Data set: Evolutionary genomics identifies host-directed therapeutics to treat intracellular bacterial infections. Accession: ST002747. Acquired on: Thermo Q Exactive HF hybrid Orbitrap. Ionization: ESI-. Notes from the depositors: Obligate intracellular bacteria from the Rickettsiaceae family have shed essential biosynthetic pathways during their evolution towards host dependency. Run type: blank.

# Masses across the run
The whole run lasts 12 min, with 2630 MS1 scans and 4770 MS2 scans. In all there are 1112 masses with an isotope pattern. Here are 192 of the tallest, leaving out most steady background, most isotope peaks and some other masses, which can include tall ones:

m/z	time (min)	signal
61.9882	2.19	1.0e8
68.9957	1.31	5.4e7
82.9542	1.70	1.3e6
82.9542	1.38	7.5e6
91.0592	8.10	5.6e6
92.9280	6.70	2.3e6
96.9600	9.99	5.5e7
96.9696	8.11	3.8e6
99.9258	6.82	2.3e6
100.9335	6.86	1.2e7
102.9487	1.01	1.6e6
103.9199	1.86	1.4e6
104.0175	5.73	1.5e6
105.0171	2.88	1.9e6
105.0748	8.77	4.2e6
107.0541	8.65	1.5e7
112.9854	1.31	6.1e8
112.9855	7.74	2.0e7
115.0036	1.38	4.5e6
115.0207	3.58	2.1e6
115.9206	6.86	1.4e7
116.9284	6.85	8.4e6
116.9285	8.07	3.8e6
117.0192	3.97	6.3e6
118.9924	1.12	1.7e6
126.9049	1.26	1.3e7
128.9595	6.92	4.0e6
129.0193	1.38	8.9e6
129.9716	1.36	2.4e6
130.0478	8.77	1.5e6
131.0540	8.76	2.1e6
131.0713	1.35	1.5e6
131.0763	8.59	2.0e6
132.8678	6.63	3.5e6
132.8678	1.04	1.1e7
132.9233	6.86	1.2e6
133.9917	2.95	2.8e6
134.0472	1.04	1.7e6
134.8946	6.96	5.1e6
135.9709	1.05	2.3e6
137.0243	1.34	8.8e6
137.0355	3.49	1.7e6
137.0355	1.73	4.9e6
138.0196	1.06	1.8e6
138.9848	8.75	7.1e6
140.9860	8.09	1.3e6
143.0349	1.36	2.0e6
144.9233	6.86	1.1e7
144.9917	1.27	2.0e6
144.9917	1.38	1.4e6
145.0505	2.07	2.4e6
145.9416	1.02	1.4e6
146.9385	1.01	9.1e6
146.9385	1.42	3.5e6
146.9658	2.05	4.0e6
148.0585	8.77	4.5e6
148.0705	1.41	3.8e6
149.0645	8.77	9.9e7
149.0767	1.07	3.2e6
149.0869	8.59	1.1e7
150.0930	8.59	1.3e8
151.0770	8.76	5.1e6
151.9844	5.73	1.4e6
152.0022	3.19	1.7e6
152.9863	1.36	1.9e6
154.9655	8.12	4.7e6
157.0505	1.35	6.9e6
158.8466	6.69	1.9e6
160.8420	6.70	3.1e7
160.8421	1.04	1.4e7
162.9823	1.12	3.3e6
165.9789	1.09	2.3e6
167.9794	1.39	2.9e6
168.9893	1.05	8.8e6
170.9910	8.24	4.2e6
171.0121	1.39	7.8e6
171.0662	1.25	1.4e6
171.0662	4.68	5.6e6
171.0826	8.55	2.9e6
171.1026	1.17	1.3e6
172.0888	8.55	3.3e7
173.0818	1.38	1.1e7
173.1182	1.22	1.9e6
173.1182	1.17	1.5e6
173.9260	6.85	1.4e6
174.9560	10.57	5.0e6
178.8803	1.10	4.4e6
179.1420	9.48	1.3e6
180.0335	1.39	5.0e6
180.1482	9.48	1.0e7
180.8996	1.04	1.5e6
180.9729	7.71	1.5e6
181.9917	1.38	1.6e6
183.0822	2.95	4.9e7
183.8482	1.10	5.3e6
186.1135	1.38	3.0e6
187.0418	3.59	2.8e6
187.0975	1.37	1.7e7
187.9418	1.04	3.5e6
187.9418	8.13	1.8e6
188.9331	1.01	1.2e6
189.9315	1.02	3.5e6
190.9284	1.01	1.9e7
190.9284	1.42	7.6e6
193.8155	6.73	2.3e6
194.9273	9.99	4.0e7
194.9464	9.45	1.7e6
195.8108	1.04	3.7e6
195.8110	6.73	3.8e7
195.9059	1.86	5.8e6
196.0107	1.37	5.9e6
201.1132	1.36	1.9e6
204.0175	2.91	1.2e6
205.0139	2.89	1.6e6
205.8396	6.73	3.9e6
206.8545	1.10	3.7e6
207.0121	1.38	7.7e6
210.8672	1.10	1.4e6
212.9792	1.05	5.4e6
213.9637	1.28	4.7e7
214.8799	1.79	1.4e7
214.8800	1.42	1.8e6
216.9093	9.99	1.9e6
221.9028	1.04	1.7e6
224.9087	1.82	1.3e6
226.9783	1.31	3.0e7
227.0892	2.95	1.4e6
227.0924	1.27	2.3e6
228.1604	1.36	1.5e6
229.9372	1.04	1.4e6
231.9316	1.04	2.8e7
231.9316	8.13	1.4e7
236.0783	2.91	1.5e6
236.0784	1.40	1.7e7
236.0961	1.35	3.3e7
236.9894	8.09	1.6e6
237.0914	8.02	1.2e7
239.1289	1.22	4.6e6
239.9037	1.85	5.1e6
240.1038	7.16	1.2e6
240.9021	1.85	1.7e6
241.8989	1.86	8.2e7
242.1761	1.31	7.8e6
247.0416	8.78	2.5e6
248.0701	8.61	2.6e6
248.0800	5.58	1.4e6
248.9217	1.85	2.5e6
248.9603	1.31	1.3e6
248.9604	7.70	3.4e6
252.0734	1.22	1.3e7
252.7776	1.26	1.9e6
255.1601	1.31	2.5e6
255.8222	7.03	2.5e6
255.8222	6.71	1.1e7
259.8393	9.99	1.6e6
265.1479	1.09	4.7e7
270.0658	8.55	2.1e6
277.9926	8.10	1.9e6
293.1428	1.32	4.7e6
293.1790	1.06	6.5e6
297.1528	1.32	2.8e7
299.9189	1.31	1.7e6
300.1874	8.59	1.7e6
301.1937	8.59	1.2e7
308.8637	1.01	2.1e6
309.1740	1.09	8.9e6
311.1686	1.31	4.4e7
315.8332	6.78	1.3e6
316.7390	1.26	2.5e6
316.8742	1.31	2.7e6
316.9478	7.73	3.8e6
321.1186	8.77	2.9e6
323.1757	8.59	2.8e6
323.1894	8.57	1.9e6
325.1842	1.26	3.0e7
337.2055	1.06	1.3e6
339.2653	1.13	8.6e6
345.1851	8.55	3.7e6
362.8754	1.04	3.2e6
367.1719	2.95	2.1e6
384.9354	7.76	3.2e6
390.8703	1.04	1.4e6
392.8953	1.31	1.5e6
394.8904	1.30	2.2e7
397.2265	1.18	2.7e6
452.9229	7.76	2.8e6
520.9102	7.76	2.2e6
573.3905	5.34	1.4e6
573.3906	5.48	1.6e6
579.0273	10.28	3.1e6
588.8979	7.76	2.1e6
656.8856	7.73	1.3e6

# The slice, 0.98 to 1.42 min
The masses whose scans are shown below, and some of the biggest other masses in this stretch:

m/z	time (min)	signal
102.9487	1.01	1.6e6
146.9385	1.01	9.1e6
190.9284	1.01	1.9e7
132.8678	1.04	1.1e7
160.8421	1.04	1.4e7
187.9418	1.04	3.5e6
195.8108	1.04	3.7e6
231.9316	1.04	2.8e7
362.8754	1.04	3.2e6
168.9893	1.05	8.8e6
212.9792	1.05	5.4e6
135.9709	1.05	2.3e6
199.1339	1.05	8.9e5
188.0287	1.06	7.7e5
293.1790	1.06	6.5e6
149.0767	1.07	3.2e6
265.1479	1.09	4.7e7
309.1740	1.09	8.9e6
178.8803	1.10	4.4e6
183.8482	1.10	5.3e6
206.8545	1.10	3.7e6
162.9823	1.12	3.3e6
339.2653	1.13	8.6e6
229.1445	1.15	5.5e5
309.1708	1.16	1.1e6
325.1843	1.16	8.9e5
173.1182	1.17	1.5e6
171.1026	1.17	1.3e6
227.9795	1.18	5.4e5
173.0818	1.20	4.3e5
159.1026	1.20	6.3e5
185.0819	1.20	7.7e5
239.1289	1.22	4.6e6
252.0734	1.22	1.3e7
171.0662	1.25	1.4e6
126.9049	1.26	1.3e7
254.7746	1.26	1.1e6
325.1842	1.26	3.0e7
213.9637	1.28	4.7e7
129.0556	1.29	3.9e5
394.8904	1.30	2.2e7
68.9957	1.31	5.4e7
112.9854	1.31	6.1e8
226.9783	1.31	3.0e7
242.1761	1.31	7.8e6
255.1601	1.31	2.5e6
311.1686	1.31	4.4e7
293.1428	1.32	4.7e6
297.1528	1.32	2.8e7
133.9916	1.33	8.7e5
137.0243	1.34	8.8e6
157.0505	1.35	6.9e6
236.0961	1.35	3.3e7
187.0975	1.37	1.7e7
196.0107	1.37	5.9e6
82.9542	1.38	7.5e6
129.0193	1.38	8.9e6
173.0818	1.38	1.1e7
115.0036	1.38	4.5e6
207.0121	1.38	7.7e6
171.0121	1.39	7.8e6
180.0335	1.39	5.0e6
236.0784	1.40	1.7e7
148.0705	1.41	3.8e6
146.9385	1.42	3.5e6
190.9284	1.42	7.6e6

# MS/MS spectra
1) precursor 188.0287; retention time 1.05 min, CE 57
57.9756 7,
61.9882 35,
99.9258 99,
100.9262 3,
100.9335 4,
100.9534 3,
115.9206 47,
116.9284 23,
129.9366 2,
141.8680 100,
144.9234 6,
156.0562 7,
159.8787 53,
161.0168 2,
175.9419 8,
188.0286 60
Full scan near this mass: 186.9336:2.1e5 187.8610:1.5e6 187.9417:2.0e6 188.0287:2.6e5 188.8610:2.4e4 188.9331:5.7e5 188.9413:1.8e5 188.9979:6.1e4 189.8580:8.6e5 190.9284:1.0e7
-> Likely inorganic or metal-containing ion. The spectrum may be mixed.

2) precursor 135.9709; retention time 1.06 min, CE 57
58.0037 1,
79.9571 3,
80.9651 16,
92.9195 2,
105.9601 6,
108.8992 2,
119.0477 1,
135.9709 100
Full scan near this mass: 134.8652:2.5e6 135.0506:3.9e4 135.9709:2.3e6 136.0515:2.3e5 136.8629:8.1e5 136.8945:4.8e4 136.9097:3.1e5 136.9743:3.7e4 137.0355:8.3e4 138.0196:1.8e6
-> C2H2NO4S-; most likely C2H3NO4S as [M-H]-. No structure assigned.
Peak assignments:
  80.9651 HO3S-
  105.9601 CNO3S-
  135.9709 C2H2NO4S- precursor
Candidates for C2H3NO4S [M-H]-, with the chance of each:
  19% isocyanatomethanesulfonic acid, O=C=NCS(=O)(=O)O
  5% O=C1COS(=O)(=O)N1 (in silico)
  76% something else

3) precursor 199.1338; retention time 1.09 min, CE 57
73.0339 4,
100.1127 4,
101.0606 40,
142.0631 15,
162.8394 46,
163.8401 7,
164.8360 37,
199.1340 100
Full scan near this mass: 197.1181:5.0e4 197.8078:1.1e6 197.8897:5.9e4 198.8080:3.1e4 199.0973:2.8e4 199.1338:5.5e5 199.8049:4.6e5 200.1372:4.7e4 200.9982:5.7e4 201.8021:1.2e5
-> Ion formula probably C11H19O3-.

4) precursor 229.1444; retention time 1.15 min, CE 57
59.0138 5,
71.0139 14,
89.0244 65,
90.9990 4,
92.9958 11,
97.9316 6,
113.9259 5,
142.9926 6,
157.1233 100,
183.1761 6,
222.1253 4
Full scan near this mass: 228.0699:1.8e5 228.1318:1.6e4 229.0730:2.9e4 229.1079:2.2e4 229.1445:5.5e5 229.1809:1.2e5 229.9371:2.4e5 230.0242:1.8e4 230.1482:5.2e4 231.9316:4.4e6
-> C12H21O4-; most likely C12H22O4 as [M-H]-. No structure assigned.
Peak assignments:
  59.0138 C2H3O2-
  71.0139 C3H3O2-
  89.0244 C3H5O3-
  157.1233 C9H17O2-
Candidates for C12H22O4 [M-H]-, with the chance of each:
  18% 2-nonanoyloxypropanoic acid, CCCCCCCCC(=O)OC(C)C(=O)O (in silico)
  82% something else

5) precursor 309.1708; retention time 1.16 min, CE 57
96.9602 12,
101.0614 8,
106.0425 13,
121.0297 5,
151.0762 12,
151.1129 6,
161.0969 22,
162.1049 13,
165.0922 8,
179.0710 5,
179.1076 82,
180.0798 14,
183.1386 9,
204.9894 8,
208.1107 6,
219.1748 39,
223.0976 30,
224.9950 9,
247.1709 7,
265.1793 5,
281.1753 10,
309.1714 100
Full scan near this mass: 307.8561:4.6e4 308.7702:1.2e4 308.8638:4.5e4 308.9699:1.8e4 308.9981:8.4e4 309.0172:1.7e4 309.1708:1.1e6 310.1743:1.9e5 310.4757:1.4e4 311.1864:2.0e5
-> C17H25O5-; most likely C17H26O5 as [M-H]-. No structure assigned.
Peak assignments:
  101.0614 C5H9O2-
  106.0425 C7H6O-•
  121.0297 C7H5O2-
  151.0762 C9H11O2-
  151.1129 C10H15O-
  161.0969 C11H13O-
  162.1049 C11H14O-•
  165.0922 C10H13O2-
  179.0710 C10H11O3-
  179.1076 C11H15O2-
  180.0798 C10H12O3-•
  183.1386 C11H19O2-
  219.1748 C15H23O-
  223.0976 C12H15O4-
  247.1709 C16H23O2-
  281.1753 C16H25O4-
  309.1714 C17H25O5- precursor

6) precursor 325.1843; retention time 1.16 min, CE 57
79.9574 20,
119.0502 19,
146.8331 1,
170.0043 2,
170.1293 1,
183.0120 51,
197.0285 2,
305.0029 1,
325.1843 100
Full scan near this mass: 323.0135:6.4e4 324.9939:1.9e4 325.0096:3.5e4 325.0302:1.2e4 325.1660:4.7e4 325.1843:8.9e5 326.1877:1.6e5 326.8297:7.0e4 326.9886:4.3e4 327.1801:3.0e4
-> C18H29O3S-; most likely C18H30O3S as [M-H]-. No structure assigned.
Peak assignments:
  119.0502 C8H7O-
  183.0120 C8H7O3S-
  325.1843 C18H29O3S- precursor
Candidates for C18H30O3S [M-H]-, with the chance of each:
  14% 4-dodecan-3-ylbenzenesulfonic acid, CCCCCCCCCC(CC)c1ccc(S(=O)(=O)O)cc1
  5% 2-dodecan-3-ylbenzenesulfonic acid, CCCCCCCCCC(CC)c1ccccc1S(=O)(=O)O
  5% 4-dodecan-2-ylbenzenesulfonic acid, CCCCCCCCCCC(C)c1ccc(S(=O)(=O)O)cc1
  76% something else

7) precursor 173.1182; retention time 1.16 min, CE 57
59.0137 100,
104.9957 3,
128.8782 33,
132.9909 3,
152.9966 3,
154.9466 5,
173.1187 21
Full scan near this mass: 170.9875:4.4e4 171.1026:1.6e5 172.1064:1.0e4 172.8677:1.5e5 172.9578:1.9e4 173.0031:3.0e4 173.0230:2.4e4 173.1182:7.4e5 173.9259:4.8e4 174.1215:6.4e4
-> The ion is C9H17O3-.
Peak assignments:
  59.0137 C2H3O2-
  173.1187 C9H17O3- precursor

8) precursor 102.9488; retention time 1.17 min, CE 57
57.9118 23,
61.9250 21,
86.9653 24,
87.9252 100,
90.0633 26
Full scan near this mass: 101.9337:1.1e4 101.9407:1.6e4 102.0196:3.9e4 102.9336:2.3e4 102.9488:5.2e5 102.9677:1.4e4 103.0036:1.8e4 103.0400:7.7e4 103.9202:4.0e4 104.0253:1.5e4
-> Likely inorganic or metal-containing ion.

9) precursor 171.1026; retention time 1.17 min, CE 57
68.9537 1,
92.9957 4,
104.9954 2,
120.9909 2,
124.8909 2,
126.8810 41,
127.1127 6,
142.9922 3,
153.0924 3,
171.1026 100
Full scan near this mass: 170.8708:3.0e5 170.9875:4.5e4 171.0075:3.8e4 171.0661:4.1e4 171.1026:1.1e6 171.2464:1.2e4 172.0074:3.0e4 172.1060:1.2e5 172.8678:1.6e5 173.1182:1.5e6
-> Precursor loses CO2 to 127.1127. No formula scored well. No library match.

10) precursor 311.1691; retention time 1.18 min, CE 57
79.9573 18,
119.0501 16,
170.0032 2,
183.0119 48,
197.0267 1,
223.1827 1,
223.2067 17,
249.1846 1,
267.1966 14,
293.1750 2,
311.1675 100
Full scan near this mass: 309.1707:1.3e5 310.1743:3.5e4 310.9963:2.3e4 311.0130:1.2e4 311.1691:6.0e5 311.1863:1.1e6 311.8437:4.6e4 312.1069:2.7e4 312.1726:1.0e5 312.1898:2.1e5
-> C17H27O3S-; most likely C17H28O3S as [M-H]-. No structure assigned.
Peak assignments:
  119.0501 C8H7O-
  183.0119 C8H7O3S-
  223.2067 C15H27O-
  267.1966 C16H27O3-
  311.1675 C17H27O3S- precursor
Candidates for C17H28O3S [M-H]-, with the chance of each:
  8% 4-undecan-3-ylbenzenesulfonic acid, CCCCCCCCC(CC)c1ccc(S(=O)(=O)O)cc1
  8% 4-undecan-2-ylbenzenesulfonic acid, CCCCCCCCCC(C)c1ccc(S(=O)(=O)O)cc1
  84% something else

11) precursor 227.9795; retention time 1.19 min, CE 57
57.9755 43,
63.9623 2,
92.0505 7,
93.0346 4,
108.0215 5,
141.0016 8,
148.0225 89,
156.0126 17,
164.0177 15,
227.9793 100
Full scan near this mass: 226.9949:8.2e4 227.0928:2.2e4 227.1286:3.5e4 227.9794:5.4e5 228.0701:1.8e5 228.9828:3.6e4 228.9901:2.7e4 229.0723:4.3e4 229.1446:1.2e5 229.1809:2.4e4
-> C8H6NO3S2-; most likely C8H7NO3S2 as [M-H]-. No structure assigned.
Peak assignments:
  57.9755 CNS-
  92.0505 C6H6N-
  93.0346 C6H5O-
  141.0016 C6H5O2S-
  148.0225 C8H6NS-
  156.0126 C6H6NO2S-
  164.0177 C8H6NOS-
  227.9793 C8H6NO3S2- precursor
Candidates for C8H7NO3S2 [M-H]-, with the chance of each:
  9% 4-methyl-1,3-benzothiazole-2-sulfonic acid, Cc1cccc2sc(S(=O)(=O)O)nc12
  4% 6-methyl-1,3-benzothiazole-2-sulfonic acid, Cc1ccc2nc(S(=O)(=O)O)sc2c1
  87% something else

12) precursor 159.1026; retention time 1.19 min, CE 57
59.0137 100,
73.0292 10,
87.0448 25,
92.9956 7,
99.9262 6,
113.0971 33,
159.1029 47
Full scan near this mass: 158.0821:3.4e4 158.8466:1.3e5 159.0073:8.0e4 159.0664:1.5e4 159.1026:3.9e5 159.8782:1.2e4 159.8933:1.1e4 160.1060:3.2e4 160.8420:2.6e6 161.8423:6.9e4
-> The ion is C8H15O3-.
Peak assignments:
  59.0137 C2H3O2-
  73.0292 C3H5O2-
  87.0448 C4H7O2-
  113.0971 C7H13O-
  159.1029 C8H15O3- precursor

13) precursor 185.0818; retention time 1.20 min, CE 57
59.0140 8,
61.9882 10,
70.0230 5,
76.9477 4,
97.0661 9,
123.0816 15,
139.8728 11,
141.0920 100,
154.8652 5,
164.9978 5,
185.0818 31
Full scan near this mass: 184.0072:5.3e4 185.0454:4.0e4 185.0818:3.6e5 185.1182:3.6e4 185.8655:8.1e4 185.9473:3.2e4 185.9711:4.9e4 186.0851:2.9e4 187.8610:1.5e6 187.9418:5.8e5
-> The ion is C9H13O4-.
Peak assignments:
  59.0140 C2H3O2-
  97.0661 C6H9O-
  123.0816 C8H11O-
  141.0920 C8H13O2-
  185.0818 C9H13O4- precursor

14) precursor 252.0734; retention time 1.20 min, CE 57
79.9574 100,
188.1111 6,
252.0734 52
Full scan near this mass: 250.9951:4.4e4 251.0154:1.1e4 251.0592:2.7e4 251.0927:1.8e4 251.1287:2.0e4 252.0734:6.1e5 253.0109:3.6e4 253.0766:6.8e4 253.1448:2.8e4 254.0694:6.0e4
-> C9H18NO3S2-; most likely C9H19NO3S2 as [M-H]-. No structure assigned.
Peak assignments:
  188.1111 C9H18NOS-
  252.0734 C9H18NO3S2- precursor

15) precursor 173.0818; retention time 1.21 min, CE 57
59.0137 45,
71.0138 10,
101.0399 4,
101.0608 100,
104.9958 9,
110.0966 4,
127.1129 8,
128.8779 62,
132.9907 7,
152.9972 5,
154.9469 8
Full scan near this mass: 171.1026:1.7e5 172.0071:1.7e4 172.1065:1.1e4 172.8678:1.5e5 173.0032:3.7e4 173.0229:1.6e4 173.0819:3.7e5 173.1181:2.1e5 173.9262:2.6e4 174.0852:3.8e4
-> The ion is C8H13O4-.
Peak assignments:
  59.0137 C2H3O2-
  71.0138 C3H3O2-
  101.0399 C8H5-
  101.0608 C5H9O2-

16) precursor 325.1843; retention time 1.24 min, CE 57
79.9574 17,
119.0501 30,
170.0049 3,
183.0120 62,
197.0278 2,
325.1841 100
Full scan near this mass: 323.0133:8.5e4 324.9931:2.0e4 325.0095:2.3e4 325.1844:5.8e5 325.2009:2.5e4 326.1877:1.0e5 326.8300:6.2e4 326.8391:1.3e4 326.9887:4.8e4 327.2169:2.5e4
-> C18H29O3S-; most likely C18H30O3S as [M-H]-. No structure assigned.
Peak assignments:
  119.0501 C8H7O-
  183.0120 C8H7O3S-
  325.1841 C18H29O3S- precursor
Candidates for C18H30O3S [M-H]-, with the chance of each:
  14% 4-dodecan-3-ylbenzenesulfonic acid, CCCCCCCCCC(CC)c1ccc(S(=O)(=O)O)cc1
  5% 2-dodecan-3-ylbenzenesulfonic acid, CCCCCCCCCC(CC)c1ccccc1S(=O)(=O)O
  5% 4-dodecan-2-ylbenzenesulfonic acid, CCCCCCCCCCC(C)c1ccc(S(=O)(=O)O)cc1
  76% something else

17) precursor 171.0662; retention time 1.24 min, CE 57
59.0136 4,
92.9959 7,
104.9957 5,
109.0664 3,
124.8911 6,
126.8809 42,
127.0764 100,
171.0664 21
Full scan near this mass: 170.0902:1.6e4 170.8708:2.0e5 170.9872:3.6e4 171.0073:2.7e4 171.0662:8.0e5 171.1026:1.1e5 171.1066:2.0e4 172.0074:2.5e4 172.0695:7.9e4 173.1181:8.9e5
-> C8H11O4-; most likely C8H12O4 as [M-H]-. No structure assigned.
Peak assignments:
  59.0136 C2H3O2-
  127.0764 C7H11O2-
  171.0664 C8H11O4- precursor
Candidates for C8H12O4 [M-H]-, with the chance of each:
  30% 1,4-Cyclohexanedicarboxylic acid, O=C(O)C1CCC(C(=O)O)CC1
  6% 1,3-Cyclohexanedicarboxylic acid, O=C(O)C1CCCC(C(=O)O)C1
  5% cyclohexane-1,1-dicarboxylic acid, O=C(O)C1(C(=O)O)CCCCC1
  4% 1,2-Cyclohexanedicarboxylic acid, O=C(O)C1CCCCC1C(=O)O
  55% something else

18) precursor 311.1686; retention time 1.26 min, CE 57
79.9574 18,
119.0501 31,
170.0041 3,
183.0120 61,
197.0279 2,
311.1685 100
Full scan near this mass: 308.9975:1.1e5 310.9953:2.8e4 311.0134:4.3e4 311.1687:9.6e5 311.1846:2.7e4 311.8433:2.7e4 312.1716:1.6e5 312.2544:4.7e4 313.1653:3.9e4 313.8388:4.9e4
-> C11-LAS, C17H28O3S, [M-H]-, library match (level 2). SMILES CCCCCCC(CCCC)c1ccc(S(=O)(=O)O)cc1 The spectrum does not place double bonds or branches.
Peak assignments:
  119.0501 C8H7O-
  183.0120 C8H7O3S-
  197.0279 C9H9O3S-
  311.1685 C17H27O3S- precursor

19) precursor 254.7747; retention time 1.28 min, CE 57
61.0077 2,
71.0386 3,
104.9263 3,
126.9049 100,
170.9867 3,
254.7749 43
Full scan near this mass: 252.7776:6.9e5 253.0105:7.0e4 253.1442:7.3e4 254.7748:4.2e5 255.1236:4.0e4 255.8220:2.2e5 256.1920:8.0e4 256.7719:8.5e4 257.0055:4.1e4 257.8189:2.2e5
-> Likely inorganic or metal-containing ion.

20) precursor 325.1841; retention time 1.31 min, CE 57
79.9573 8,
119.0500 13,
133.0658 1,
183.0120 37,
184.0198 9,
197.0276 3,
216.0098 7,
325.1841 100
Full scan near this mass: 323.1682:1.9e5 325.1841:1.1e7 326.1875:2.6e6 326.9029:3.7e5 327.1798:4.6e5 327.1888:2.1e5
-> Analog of C11-LAS (CCCCCCC(CCCC)c1ccc(S(=O)(=O)O)cc1); mass difference +14.0157, +CH2. Formula C18H30O3S, [M-H]-. Suggests one more CH2 (methylated form or homolog). Treat the relationship as a lead only.
Peak assignments:
  119.0500 C8H7O-
  133.0658 C9H9O-
  183.0120 C8H7O3S-
  184.0198 C8H8O3S-•
  197.0276 C9H9O3S-
  325.1841 C18H29O3S- precursor

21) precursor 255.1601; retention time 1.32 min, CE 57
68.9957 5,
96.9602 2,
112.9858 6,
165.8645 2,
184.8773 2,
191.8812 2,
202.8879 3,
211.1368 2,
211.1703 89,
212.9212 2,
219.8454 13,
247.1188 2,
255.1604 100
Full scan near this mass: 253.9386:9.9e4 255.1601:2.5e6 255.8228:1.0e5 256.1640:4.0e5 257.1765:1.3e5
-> Precursor loses CO2 to 211.1703. Tentative formulas, best first: C14H23O4- 0.35. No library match.

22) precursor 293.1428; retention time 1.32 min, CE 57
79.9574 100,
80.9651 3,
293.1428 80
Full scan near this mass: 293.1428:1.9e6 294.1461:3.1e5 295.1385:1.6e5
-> C13H25O5S-; most likely C13H26O5S as [M-H]-. No structure assigned.
Candidates for C13H26O5S [M-H]-, with the chance of each:
  22% 1-methoxy-1-oxododecane-2-sulfonic acid, CCCCCCCCCCC(C(=O)OC)S(=O)(=O)O
  9% 12-methoxy-12-oxododecane-4-sulfonic acid, CCCC(CCCCCCCC(=O)OC)S(=O)(=O)O
  4% 12-methoxy-12-oxododecane-5-sulfonic acid, CCCCC(CCCCCCC(=O)OC)S(=O)(=O)O
  3% CCCCOC1OC(CS(=O)(=O)O)C(C)C(C)C1C
  62% something else

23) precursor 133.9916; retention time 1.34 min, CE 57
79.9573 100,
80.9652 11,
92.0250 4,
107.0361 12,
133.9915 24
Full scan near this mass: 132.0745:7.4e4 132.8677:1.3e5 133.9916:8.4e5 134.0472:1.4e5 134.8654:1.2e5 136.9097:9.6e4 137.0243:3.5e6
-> C3H4NO3S-; most likely C3H5NO3S as [M-H]-. No structure assigned.
Peak assignments:
  80.9652 HO3S-
  133.9915 C3H4NO3S- precursor

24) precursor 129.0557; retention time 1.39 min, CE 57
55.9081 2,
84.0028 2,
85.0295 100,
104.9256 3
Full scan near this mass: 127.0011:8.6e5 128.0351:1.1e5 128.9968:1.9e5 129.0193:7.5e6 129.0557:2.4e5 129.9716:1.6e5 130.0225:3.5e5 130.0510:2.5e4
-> The ion is C6H9O3-.
Peak assignments:
  85.0295 C4H5O2-

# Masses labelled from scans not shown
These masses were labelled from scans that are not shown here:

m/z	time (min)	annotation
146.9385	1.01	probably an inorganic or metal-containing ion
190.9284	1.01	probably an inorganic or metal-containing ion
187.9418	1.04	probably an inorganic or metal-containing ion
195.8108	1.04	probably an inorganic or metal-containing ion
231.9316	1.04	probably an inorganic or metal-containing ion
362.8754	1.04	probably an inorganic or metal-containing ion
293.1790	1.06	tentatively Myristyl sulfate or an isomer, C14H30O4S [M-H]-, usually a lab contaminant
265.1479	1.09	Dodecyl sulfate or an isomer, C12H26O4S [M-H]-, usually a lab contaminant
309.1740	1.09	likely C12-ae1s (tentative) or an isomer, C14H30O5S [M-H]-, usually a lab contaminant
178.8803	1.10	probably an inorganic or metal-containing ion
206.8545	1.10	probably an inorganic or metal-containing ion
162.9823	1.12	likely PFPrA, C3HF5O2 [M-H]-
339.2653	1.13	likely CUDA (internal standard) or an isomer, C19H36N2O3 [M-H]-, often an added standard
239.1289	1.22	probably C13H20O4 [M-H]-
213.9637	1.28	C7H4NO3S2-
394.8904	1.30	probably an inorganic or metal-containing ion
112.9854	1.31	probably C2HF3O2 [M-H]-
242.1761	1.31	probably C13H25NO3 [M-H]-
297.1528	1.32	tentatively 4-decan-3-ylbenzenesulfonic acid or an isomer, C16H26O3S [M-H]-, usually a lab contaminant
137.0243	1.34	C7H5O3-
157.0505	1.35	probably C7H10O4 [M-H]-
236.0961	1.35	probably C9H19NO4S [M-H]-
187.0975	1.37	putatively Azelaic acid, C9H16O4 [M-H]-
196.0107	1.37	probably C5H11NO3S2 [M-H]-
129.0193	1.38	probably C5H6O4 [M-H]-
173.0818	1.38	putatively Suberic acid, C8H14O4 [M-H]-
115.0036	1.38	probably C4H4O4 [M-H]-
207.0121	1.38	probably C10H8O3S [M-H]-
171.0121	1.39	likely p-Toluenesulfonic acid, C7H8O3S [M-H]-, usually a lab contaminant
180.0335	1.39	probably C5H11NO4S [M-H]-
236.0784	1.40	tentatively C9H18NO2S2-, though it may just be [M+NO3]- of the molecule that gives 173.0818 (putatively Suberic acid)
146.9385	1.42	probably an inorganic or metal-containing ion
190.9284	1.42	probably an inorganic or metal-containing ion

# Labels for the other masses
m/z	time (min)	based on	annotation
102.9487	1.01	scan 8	probably an inorganic or metal-containing ion
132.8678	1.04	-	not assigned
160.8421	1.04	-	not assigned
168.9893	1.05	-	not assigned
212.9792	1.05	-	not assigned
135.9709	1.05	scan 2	probably C2H3NO4S [M-H]-
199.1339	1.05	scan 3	tentatively C11H19O3-
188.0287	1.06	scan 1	probably an inorganic or metal-containing ion
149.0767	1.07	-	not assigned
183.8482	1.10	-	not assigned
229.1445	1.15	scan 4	probably C12H22O4 [M-H]-
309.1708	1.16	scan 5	probably C17H26O5 [M-H]-
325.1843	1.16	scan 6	probably C18H30O3S [M-H]-
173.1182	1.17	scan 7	C9H17O3-
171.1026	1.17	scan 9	not assigned
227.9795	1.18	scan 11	probably C8H7NO3S2 [M-H]-
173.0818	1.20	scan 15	C8H13O4-
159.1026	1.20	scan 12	C8H15O3-
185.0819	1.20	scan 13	C9H13O4-
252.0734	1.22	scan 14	probably C9H19NO3S2 [M-H]-
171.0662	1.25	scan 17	probably C8H12O4 [M-H]-
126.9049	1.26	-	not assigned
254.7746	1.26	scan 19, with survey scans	probably an isotope peak of 252.7776
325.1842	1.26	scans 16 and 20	probably C18H30O3S [M-H]-
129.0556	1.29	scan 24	C6H9O3-
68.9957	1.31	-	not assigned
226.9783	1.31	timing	probably [2M-H]- of the molecule that gives 112.9854 (C2HF3O2)
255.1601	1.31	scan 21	not assigned
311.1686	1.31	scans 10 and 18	putatively C11-LAS or an isomer, C17H28O3S [M-H]-, usually a lab contaminant
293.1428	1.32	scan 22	probably C13H26O5S [M-H]-
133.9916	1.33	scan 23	probably C3H5NO3S [M-H]-
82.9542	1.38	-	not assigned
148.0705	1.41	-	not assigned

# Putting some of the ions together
- At 1.31 min, 2 masses probably come from one molecule, C2HF3O2: 112.9854 [M-H]- and 226.9783 [2M-H]-.